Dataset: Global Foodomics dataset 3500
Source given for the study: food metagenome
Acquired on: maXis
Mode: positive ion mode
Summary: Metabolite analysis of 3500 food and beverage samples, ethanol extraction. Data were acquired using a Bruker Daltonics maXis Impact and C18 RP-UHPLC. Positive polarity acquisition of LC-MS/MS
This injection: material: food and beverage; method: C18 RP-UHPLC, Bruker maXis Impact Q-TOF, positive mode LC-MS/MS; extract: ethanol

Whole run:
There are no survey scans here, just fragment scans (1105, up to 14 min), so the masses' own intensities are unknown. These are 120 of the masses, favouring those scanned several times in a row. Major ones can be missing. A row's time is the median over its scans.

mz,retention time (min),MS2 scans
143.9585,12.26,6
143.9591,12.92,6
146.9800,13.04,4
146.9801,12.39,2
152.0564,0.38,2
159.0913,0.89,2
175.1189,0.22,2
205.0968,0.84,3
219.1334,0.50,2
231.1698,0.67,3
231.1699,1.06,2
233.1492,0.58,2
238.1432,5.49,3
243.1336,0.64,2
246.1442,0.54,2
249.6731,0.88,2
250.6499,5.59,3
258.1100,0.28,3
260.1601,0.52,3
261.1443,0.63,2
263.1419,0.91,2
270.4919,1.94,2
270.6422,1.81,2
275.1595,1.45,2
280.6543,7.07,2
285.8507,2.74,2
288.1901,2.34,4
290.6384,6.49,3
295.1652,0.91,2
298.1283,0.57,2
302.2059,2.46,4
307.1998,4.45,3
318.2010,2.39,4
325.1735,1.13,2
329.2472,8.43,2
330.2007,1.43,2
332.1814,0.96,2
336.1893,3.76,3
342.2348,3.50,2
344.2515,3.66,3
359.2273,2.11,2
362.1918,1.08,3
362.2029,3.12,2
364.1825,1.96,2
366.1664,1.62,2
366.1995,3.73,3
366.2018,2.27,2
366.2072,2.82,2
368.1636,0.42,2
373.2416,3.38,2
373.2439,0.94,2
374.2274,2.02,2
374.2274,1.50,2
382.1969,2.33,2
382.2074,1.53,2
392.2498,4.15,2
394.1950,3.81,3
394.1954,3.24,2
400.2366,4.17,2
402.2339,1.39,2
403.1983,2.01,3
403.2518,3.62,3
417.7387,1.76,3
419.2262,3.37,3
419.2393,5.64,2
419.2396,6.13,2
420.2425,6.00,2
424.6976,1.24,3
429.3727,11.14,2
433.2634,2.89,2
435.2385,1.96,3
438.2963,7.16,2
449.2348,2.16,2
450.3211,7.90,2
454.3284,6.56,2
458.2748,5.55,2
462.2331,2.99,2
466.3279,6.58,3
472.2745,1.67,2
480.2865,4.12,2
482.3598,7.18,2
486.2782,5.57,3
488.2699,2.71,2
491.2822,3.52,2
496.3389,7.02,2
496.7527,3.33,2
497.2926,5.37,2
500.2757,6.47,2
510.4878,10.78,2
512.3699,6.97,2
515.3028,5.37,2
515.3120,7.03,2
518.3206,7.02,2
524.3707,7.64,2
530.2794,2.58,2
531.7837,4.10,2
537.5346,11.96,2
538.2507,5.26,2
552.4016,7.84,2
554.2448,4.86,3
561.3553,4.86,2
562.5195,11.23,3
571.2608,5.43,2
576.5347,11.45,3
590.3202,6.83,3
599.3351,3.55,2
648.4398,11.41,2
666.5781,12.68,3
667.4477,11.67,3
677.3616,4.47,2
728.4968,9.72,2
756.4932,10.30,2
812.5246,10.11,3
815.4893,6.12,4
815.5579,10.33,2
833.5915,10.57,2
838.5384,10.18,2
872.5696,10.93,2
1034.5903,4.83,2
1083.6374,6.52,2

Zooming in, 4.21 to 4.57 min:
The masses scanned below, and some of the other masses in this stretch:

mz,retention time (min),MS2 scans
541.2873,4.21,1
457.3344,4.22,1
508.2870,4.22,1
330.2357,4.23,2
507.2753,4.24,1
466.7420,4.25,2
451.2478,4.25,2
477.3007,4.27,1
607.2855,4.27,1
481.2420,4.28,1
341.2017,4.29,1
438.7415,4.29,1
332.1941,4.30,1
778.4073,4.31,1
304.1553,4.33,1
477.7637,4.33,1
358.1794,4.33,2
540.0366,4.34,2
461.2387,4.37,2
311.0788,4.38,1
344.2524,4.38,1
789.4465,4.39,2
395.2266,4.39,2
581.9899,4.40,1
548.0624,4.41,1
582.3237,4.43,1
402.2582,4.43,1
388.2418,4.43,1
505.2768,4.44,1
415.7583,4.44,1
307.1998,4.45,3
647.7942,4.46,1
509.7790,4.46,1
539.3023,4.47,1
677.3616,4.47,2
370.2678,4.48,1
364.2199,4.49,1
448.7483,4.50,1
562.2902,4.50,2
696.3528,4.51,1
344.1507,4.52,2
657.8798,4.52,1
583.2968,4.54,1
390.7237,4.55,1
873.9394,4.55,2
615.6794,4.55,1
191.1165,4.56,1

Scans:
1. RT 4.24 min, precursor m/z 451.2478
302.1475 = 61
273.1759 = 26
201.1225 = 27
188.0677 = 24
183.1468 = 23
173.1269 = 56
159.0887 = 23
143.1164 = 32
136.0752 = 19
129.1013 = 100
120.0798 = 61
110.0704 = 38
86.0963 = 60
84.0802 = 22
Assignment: By mass alone: 110.0704 C5H8N3+, 86.0963 C5H12N+, 84.0802 C5H10N+. Often a marker: 110.0704 (histidine immonium), 86.0963 (leucine or isoleucine immonium), 84.0802 (lysine or pipecolate immonium); isomers are possible. No formula scored well. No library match.

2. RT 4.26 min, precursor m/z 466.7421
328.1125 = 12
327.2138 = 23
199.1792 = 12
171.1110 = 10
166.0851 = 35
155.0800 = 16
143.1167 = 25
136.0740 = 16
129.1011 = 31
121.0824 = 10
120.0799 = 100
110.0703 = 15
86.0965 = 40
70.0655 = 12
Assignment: By mass alone: 110.0703 C5H8N3+, 86.0965 C5H12N+, 70.0655 C4H8N+. Often a marker: 110.0703 (histidine immonium), 86.0965 (leucine or isoleucine immonium); isomers are possible. No formula scored well. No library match.

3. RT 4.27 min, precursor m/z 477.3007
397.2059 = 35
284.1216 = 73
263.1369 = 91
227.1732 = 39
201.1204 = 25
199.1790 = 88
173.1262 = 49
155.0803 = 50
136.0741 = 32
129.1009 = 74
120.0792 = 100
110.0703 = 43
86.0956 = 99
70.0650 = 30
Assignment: By mass alone: 110.0703 C5H8N3+, 86.0956 C5H12N+, 70.0650 C4H8N+. Often a marker: 110.0703 (histidine immonium), 86.0956 (leucine or isoleucine immonium), 70.0650 (proline immonium); isomers are possible. No formula scored well. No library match.

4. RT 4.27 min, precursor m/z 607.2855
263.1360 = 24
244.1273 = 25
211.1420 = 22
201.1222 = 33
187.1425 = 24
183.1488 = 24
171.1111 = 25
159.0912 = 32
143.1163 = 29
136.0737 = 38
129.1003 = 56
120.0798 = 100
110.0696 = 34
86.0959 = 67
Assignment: By mass alone: 159.0912 C10H11N2+, 86.0959 C5H12N+. Often a marker: 159.0912 (tryptophan immonium), 86.0959 (leucine or isoleucine immonium); isomers are possible. No formula scored well. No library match.

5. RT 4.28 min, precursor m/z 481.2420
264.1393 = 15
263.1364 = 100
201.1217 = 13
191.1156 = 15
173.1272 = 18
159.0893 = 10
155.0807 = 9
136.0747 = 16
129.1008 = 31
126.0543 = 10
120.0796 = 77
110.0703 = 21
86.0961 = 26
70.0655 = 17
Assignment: By mass alone: 110.0703 C5H8N3+, 86.0961 C5H12N+, 70.0655 C4H8N+. Often a marker: 110.0703 (histidine immonium), 86.0961 (leucine or isoleucine immonium), 70.0655 (proline immonium); isomers are possible. No formula scored well. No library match.

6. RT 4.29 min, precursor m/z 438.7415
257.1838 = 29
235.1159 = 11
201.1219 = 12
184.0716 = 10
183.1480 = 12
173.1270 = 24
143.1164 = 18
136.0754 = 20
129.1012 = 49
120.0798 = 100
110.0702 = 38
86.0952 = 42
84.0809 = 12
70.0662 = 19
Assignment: By mass alone: 136.0754 C8H10NO+, 110.0702 C5H8N3+, 84.0809 C5H10N+. Often a marker: 136.0754 (tyrosine immonium), 110.0702 (histidine immonium); isomers are possible. No formula scored well. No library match.

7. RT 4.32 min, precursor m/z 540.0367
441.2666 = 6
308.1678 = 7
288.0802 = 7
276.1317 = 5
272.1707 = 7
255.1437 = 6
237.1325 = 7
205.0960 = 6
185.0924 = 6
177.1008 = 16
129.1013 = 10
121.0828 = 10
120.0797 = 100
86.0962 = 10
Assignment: By mass alone: 86.0962 C5H12N+. No formula scored well. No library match.

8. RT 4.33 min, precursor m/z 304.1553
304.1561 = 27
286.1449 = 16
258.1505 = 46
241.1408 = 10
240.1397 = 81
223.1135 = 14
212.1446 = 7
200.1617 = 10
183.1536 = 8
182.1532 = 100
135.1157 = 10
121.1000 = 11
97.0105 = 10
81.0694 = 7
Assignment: Ion C14H26NO4S+, likely [M+H]+ of C14H25NO4S; structure open. (p = 0.93). Class: Carboxylic acids and derivatives.
Annotated peaks: 304.1561 = precursor; 286.1449 = C14H24NO3S+ (loss of H2O); 258.1505 = C13H24NO2S+ (loss of CH2O2); 240.1397 = C13H22NOS+ (loss of CH2O2 + H2O); 223.1135 = C13H19OS+; 182.1532 = C11H20NO+; 135.1157 = C10H15+; 121.1000 = C9H13+; 97.0105 = C5H5S+; 81.0694 = C6H9+
Structure candidates for C14H25NO4S [M+H]+, most likely first: 15% O=C(O)CCCCCCCCCC1NC(C(=O)O)CS1 (in silico); 85% none of these

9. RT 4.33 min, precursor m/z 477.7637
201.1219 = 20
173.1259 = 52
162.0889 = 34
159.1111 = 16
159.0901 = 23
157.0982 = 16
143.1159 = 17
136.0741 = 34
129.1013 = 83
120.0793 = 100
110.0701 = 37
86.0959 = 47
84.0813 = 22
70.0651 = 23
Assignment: By mass alone: 86.0959 C5H12N+, 84.0813 C5H10N+, 70.0651 C4H8N+. Often a marker: 86.0959 (leucine or isoleucine immonium), 84.0813 (lysine or pipecolate immonium), 70.0651 (proline immonium); isomers are possible. No formula scored well. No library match.

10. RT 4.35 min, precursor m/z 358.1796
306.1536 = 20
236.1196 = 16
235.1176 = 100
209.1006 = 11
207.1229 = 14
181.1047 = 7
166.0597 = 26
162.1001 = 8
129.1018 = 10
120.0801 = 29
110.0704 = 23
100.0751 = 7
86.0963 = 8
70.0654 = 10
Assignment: By mass alone: 110.0704 C5H8N3+, 86.0963 C5H12N+, 70.0654 C4H8N+. Often a marker: 110.0704 (histidine immonium); isomers are possible. No formula scored well. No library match.

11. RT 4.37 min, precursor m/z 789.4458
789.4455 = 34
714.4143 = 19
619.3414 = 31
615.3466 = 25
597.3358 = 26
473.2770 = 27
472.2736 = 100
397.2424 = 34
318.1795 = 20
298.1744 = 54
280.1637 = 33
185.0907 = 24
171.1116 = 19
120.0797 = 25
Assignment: Ion C38H61N8O10+, likely [M+H]+ of C38H60N8O10; structure open. (p = 0.96). Class: Polypeptides.
Annotated peaks: 789.4455 = precursor; 714.4143 = C36H56N7O8+ (loss of C2H5NO2); 318.1795 = C17H24N3O3+; 298.1744 = C14H24N3O4+; 185.0907 = C8H13N2O3+; 171.1116 = C8H15N2O2+

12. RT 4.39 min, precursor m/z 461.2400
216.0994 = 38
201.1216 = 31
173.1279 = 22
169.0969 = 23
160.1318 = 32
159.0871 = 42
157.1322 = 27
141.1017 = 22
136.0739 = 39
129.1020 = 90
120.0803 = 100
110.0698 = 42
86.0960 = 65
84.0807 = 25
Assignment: By mass alone: 169.0969 C8H13N2O2+, 86.0960 C5H12N+, 84.0807 C5H10N+. Often a marker: 86.0960 (leucine or isoleucine immonium), 84.0807 (lysine or pipecolate immonium); isomers are possible. No formula scored well. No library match.

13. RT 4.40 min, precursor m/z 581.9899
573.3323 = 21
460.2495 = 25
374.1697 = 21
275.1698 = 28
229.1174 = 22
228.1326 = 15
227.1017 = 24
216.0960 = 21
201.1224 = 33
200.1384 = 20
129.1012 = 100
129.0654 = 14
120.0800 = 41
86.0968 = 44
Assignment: By mass alone: 129.0654 C5H9N2O2+, 86.0968 C5H12N+. Often a marker: 86.0968 (leucine or isoleucine immonium); isomers are possible. No formula scored well. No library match.

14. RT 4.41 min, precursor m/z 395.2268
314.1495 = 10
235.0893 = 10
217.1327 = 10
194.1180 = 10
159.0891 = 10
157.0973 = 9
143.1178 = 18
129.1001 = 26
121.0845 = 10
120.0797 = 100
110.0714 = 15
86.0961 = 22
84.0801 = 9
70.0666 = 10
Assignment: By mass alone: 143.1178 C7H15N2O+, 86.0961 C5H12N+, 84.0801 C5H10N+. Often a marker: 86.0961 (leucine or isoleucine immonium); isomers are possible. No formula scored well. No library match.

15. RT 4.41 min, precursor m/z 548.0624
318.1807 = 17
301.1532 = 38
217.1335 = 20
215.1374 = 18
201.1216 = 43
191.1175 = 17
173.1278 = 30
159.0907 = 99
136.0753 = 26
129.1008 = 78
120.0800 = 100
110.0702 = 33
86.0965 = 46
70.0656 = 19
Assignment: By mass alone: 159.0907 C10H11N2+, 136.0753 C8H10NO+, 110.0702 C5H8N3+, 86.0965 C5H12N+, 70.0656 C4H8N+. Often a marker: 159.0907 (tryptophan immonium), 136.0753 (tyrosine immonium), 110.0702 (histidine immonium); isomers are possible. No formula scored well. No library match.

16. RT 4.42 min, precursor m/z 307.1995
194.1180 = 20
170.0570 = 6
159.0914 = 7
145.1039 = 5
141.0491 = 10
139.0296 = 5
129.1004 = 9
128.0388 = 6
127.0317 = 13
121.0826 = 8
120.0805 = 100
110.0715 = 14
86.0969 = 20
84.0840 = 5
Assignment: By mass alone: 159.0914 C10H11N2+, 86.0969 C5H12N+. Often a marker: 86.0969 (leucine or isoleucine immonium); isomers are possible. Candidate ion formulas, none certain: C17H27N2O3+, score 0.12. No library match.

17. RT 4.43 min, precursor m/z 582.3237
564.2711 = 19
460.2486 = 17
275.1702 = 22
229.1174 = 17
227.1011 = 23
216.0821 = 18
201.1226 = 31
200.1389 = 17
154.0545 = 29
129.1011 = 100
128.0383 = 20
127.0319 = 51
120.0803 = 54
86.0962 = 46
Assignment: By mass alone: 86.0962 C5H12N+. Often a marker: 86.0962 (leucine or isoleucine immonium); isomers are possible. No formula scored well. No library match.

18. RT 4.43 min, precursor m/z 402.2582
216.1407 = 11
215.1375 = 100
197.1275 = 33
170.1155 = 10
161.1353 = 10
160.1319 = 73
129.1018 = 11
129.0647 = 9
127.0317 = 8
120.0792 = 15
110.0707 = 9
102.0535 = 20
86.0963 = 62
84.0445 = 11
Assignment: Ion C19H36N3O6+, likely [M+H]+ of C19H35N3O6; structure open. (p = 0.96). Class: Polypeptides.
Annotated peaks: 215.1375 = C10H19N2O3+; 197.1275 = C10H17N2O2+; 160.1319 = C8H18NO2+; 129.0647 = C5H9N2O2+; 110.0707 = C5H8N3+; 86.0963 = C5H12N+; 84.0445 = C4H6NO+

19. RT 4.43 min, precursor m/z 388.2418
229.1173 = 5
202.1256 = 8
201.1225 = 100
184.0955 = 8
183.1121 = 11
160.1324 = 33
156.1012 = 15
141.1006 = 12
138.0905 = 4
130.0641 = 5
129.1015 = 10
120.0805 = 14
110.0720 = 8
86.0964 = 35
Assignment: Ion C18H34N3O6+, likely [M+H]+ of C18H33N3O6; structure open. (p = 0.96). Class: Polypeptides.
Annotated peaks: 229.1173 = C10H17N2O4+; 201.1225 = C9H17N2O3+; 184.0955 = C9H14NO3+; 183.1121 = C9H15N2O2+; 160.1324 = C8H18NO2+; 156.1012 = C8H14NO2+; 130.0641 = C9H8N+; 86.0964 = C5H12N+

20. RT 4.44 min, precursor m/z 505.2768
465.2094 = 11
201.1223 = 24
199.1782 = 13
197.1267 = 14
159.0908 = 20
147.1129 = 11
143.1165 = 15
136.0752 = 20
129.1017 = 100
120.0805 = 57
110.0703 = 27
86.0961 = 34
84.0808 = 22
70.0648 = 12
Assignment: By mass alone: 159.0908 C10H11N2+, 110.0703 C5H8N3+, 86.0961 C5H12N+, 84.0808 C5H10N+, 70.0648 C4H8N+. Often a marker: 159.0908 (tryptophan immonium), 110.0703 (histidine immonium), 86.0961 (leucine or isoleucine immonium); isomers are possible. No formula scored well. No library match.

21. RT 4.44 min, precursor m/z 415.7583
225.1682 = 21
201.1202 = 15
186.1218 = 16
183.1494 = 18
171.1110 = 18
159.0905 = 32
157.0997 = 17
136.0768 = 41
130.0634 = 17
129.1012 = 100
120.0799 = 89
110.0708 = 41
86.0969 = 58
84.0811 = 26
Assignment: By mass alone: 159.0905 C10H11N2+, 110.0708 C5H8N3+, 86.0969 C5H12N+, 84.0811 C5H10N+. Often a marker: 159.0905 (tryptophan immonium), 110.0708 (histidine immonium), 86.0969 (leucine or isoleucine immonium); isomers are possible. No formula scored well. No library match.

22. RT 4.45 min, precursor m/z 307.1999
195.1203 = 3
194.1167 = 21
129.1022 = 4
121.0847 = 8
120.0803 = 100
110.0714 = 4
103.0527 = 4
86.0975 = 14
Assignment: Candidate ion formulas, none certain: C17H27N2O3+, score 0.18. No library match.

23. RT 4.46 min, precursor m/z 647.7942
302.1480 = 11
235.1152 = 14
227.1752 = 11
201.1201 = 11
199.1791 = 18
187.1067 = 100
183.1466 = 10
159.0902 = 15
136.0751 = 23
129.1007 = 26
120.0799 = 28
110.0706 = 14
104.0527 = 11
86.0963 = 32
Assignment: By mass alone: 110.0706 C5H8N3+, 86.0963 C5H12N+. Often a marker: 86.0963 (leucine or isoleucine immonium); isomers are possible. No formula scored well. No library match.

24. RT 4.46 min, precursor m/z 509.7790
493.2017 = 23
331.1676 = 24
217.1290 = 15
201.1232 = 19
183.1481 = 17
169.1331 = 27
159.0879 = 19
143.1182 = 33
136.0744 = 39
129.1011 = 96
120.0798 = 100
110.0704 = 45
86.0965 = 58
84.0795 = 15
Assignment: By mass alone: 169.1331 C9H17N2O+, 143.1182 C7H15N2O+, 110.0704 C5H8N3+, 86.0965 C5H12N+. Often a marker: 110.0704 (histidine immonium), 86.0965 (leucine or isoleucine immonium); isomers are possible. No formula scored well. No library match.

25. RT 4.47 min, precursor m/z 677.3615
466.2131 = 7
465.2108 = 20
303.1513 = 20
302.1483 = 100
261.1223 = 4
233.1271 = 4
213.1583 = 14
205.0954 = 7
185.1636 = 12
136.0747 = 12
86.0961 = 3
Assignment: Ion C36H49N6O7+, likely [M+H]+ of C36H48N6O7; structure open. (p = 0.97). Class: Polypeptides.
Annotated peaks: 465.2108 = C25H29N4O5+; 302.1483 = C16H20N3O3+; 261.1223 = C14H17N2O3+; 233.1271 = C13H17N2O2+; 213.1583 = C11H21N2O2+; 185.1636 = C10H21N2O+; 136.0747 = C8H10NO+
Structure candidates for C36H48N6O7 [M+H]+, most likely first: 20% CCC(C)C(N)C(=O)NC(C(=O)NC(Cc1ccc(O)cc1)C(=O)N1CCCC1C(=O)NC(Cc1c[nH]c2ccccc12)C(=O)O)C(C)C; 13% CCC(C)C(NC(=O)C(N)C(C)C)C(=O)NC(Cc1ccc(O)cc1)C(=O)N1CCCC1C(=O)NC(Cc1c[nH]c2ccccc12)C(=O)O (in silico); 67% none of these

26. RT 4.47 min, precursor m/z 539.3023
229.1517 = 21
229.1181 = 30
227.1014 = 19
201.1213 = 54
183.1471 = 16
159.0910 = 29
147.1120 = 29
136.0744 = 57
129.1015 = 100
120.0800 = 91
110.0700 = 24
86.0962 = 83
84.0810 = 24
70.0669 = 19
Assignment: By mass alone: 159.0910 C10H11N2+, 147.1120 C6H15N2O2+, 86.0962 C5H12N+, 84.0810 C5H10N+. Often a marker: 159.0910 (tryptophan immonium), 86.0962 (leucine or isoleucine immonium), 84.0810 (lysine or pipecolate immonium); isomers are possible. No formula scored well. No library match.

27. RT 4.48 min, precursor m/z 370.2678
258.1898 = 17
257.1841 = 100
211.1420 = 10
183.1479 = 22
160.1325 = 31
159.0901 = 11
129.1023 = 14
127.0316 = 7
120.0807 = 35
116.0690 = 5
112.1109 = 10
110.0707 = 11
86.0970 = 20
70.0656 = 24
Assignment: Ion C19H36N3O4+, likely [M+H]+ of C19H35N3O4; structure open. (p = 0.92).
Annotated peaks: 257.1841 = C13H25N2O3+; 183.1479 = C10H19N2O+; 160.1325 = C8H18NO2+; 112.1109 = C7H14N+; 110.0707 = C5H8N3+; 86.0970 = C5H12N+; 70.0656 = C4H8N+

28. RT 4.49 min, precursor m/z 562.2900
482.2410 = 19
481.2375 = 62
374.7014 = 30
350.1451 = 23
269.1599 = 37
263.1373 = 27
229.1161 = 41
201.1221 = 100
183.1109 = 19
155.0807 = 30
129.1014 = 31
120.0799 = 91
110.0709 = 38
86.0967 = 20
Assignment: By mass alone: 110.0709 C5H8N3+, 86.0967 C5H12N+. Often a marker: 110.0709 (histidine immonium), 86.0967 (leucine or isoleucine immonium); isomers are possible. No formula scored well. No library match.

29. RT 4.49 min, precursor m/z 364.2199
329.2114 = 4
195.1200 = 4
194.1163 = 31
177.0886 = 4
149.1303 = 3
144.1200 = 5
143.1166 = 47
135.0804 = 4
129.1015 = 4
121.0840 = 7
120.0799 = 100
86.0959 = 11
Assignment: Ion C19H30N3O4+, likely [M+H]+ of C19H29N3O4; structure open. (p = 0.97).
Annotated peaks: 194.1163 = C11H16NO2+; 143.1166 = C7H15N2O+; 135.0804 = C9H11O+; 86.0959 = C5H12N+

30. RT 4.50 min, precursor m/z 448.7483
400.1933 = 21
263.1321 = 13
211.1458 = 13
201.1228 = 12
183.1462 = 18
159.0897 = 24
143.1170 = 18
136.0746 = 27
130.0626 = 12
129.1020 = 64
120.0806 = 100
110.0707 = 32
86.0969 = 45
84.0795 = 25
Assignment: By mass alone: 110.0707 C5H8N3+, 86.0969 C5H12N+. Often a marker: 110.0707 (histidine immonium), 86.0969 (leucine or isoleucine immonium); isomers are possible. No formula scored well. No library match.

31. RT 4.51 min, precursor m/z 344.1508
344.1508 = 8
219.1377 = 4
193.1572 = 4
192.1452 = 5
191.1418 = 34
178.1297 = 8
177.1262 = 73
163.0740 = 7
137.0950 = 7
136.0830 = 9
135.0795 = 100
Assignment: Tentative composition C16H26NO5S+. (p = 0.84).
Annotated peaks: 344.1508 = precursor; 219.1377 = C14H19O2+; 193.1572 = C13H21O+; 191.1418 = C13H19O+; 177.1262 = C12H17O+; 163.0740 = C10H11O2+; 137.0950 = C9H13O+; 135.0795 = C9H11O+

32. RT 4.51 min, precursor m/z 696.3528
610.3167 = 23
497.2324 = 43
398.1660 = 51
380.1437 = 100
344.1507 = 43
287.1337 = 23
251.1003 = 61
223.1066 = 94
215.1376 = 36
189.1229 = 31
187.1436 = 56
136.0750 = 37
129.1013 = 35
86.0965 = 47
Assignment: By mass alone: 86.0965 C5H12N+. Often a marker: 86.0965 (leucine or isoleucine immonium); isomers are possible. No formula scored well. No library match.

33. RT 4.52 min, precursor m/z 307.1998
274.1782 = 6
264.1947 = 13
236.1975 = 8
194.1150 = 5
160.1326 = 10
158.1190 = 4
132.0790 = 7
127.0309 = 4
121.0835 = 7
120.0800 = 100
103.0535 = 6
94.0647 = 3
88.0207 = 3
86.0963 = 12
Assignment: Ion C17H27N2O3+, likely [M+H]+ of C17H26N2O3; structure open. (p = 0.90).
Annotated peaks: 264.1947 = C16H26NO2+ (loss of HNCO); 160.1326 = C8H18NO2+; 103.0535 = C8H7+; 86.0963 = C5H12N+
Structure candidates for C17H26N2O3 [M+H]+, most likely first: 7% CCOC(=O)C(Cc1ccccc1)NC(=O)C(N)CC(C)C; 6% CCOC(=O)C(Cc1ccccc1)NC(=O)C(N)C(C)CC (in silico); 87% none of these

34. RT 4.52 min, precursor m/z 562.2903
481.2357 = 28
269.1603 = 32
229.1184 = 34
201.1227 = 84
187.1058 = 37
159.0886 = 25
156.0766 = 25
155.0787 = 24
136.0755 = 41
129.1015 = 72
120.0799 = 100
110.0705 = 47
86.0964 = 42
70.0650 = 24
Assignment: By mass alone: 136.0755 C8H10NO+, 110.0705 C5H8N3+, 86.0964 C5H12N+, 70.0650 C4H8N+. Often a marker: 136.0755 (tyrosine immonium), 110.0705 (histidine immonium), 86.0964 (leucine or isoleucine immonium); isomers are possible. No formula scored well. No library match.

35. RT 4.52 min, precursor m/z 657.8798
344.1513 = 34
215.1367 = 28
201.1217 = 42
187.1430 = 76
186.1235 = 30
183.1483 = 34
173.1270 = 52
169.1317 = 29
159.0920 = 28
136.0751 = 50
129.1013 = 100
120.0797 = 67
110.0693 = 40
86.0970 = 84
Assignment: By mass alone: 86.0970 C5H12N+. Often a marker: 86.0970 (leucine or isoleucine immonium); isomers are possible. No formula scored well. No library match.

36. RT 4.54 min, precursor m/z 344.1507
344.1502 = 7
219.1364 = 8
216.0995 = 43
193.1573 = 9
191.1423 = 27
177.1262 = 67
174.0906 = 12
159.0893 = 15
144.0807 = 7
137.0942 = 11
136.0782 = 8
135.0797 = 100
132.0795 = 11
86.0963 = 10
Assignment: [M+H]+ of C19H21NO5; a weak lead is n-feruloyl-3-methoxytyramine, COc1cc(C=CC(=O)NCCc2ccc(O)c(OC)c2)ccc1O or something close to it. This scan alone may not settle the call. (p = 0.65).
Annotated peaks: 344.1502 = precursor; 219.1364 = C14H19O2+; 191.1423 = C13H19O+; 177.1262 = C12H17O+; 174.0906 = C11H12NO+; 144.0807 = C10H10N+; 135.0797 = C9H11O+; 132.0795 = C9H10N+; 86.0963 = C5H12N+
Structure candidates for C19H21NO5 [M+H]+, most likely first: 46% n-feruloyl-3-methoxytyramine, COc1cc(C=CC(=O)NCCc2ccc(O)c(OC)c2)ccc1O; 3% N-trans-Sinapoyltyramine, COc1cc(C=CC(=O)NCCc2ccc(O)cc2)cc(OC)c1O; 51% none of these

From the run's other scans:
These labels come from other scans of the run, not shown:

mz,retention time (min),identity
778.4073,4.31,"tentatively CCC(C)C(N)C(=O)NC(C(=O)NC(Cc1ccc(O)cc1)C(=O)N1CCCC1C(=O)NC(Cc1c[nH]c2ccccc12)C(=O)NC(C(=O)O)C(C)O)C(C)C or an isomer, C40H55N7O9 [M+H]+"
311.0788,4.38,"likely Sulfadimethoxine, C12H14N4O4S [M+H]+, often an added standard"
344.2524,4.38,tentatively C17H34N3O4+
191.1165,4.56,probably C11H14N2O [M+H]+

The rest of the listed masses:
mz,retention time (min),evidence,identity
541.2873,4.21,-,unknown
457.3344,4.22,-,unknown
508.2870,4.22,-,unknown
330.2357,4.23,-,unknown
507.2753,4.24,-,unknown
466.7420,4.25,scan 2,unknown
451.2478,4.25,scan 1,unknown
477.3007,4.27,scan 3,unknown
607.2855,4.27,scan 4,unknown
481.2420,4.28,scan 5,unknown
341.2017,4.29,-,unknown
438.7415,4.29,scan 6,unknown
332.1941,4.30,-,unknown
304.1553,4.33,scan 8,probably C14H25NO4S [M+H]+
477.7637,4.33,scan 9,unknown
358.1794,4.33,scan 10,unknown
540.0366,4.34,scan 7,unknown
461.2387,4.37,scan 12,unknown
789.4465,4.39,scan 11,probably C38H60N8O10 [M+H]+
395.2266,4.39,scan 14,unknown
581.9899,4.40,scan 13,unknown
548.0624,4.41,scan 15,unknown
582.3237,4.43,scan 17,unknown
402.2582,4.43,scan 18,probably C19H35N3O6 [M+H]+
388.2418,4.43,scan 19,probably C18H33N3O6 [M+H]+
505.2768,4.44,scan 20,unknown
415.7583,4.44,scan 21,unknown
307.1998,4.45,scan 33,probably C17H26N2O3 [M+H]+
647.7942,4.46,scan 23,unknown
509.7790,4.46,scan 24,unknown
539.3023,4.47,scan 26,unknown
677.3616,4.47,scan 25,probably C36H48N6O7 [M+H]+
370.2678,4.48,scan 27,probably C19H35N3O4 [M+H]+
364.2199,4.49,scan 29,probably C19H29N3O4 [M+H]+
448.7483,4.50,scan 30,unknown
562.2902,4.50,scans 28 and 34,unknown
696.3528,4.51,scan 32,unknown
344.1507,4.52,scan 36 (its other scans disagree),"tentatively n-feruloyl-3-methoxytyramine or an isomer, C19H21NO5 [M+H]+"
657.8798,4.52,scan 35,unknown
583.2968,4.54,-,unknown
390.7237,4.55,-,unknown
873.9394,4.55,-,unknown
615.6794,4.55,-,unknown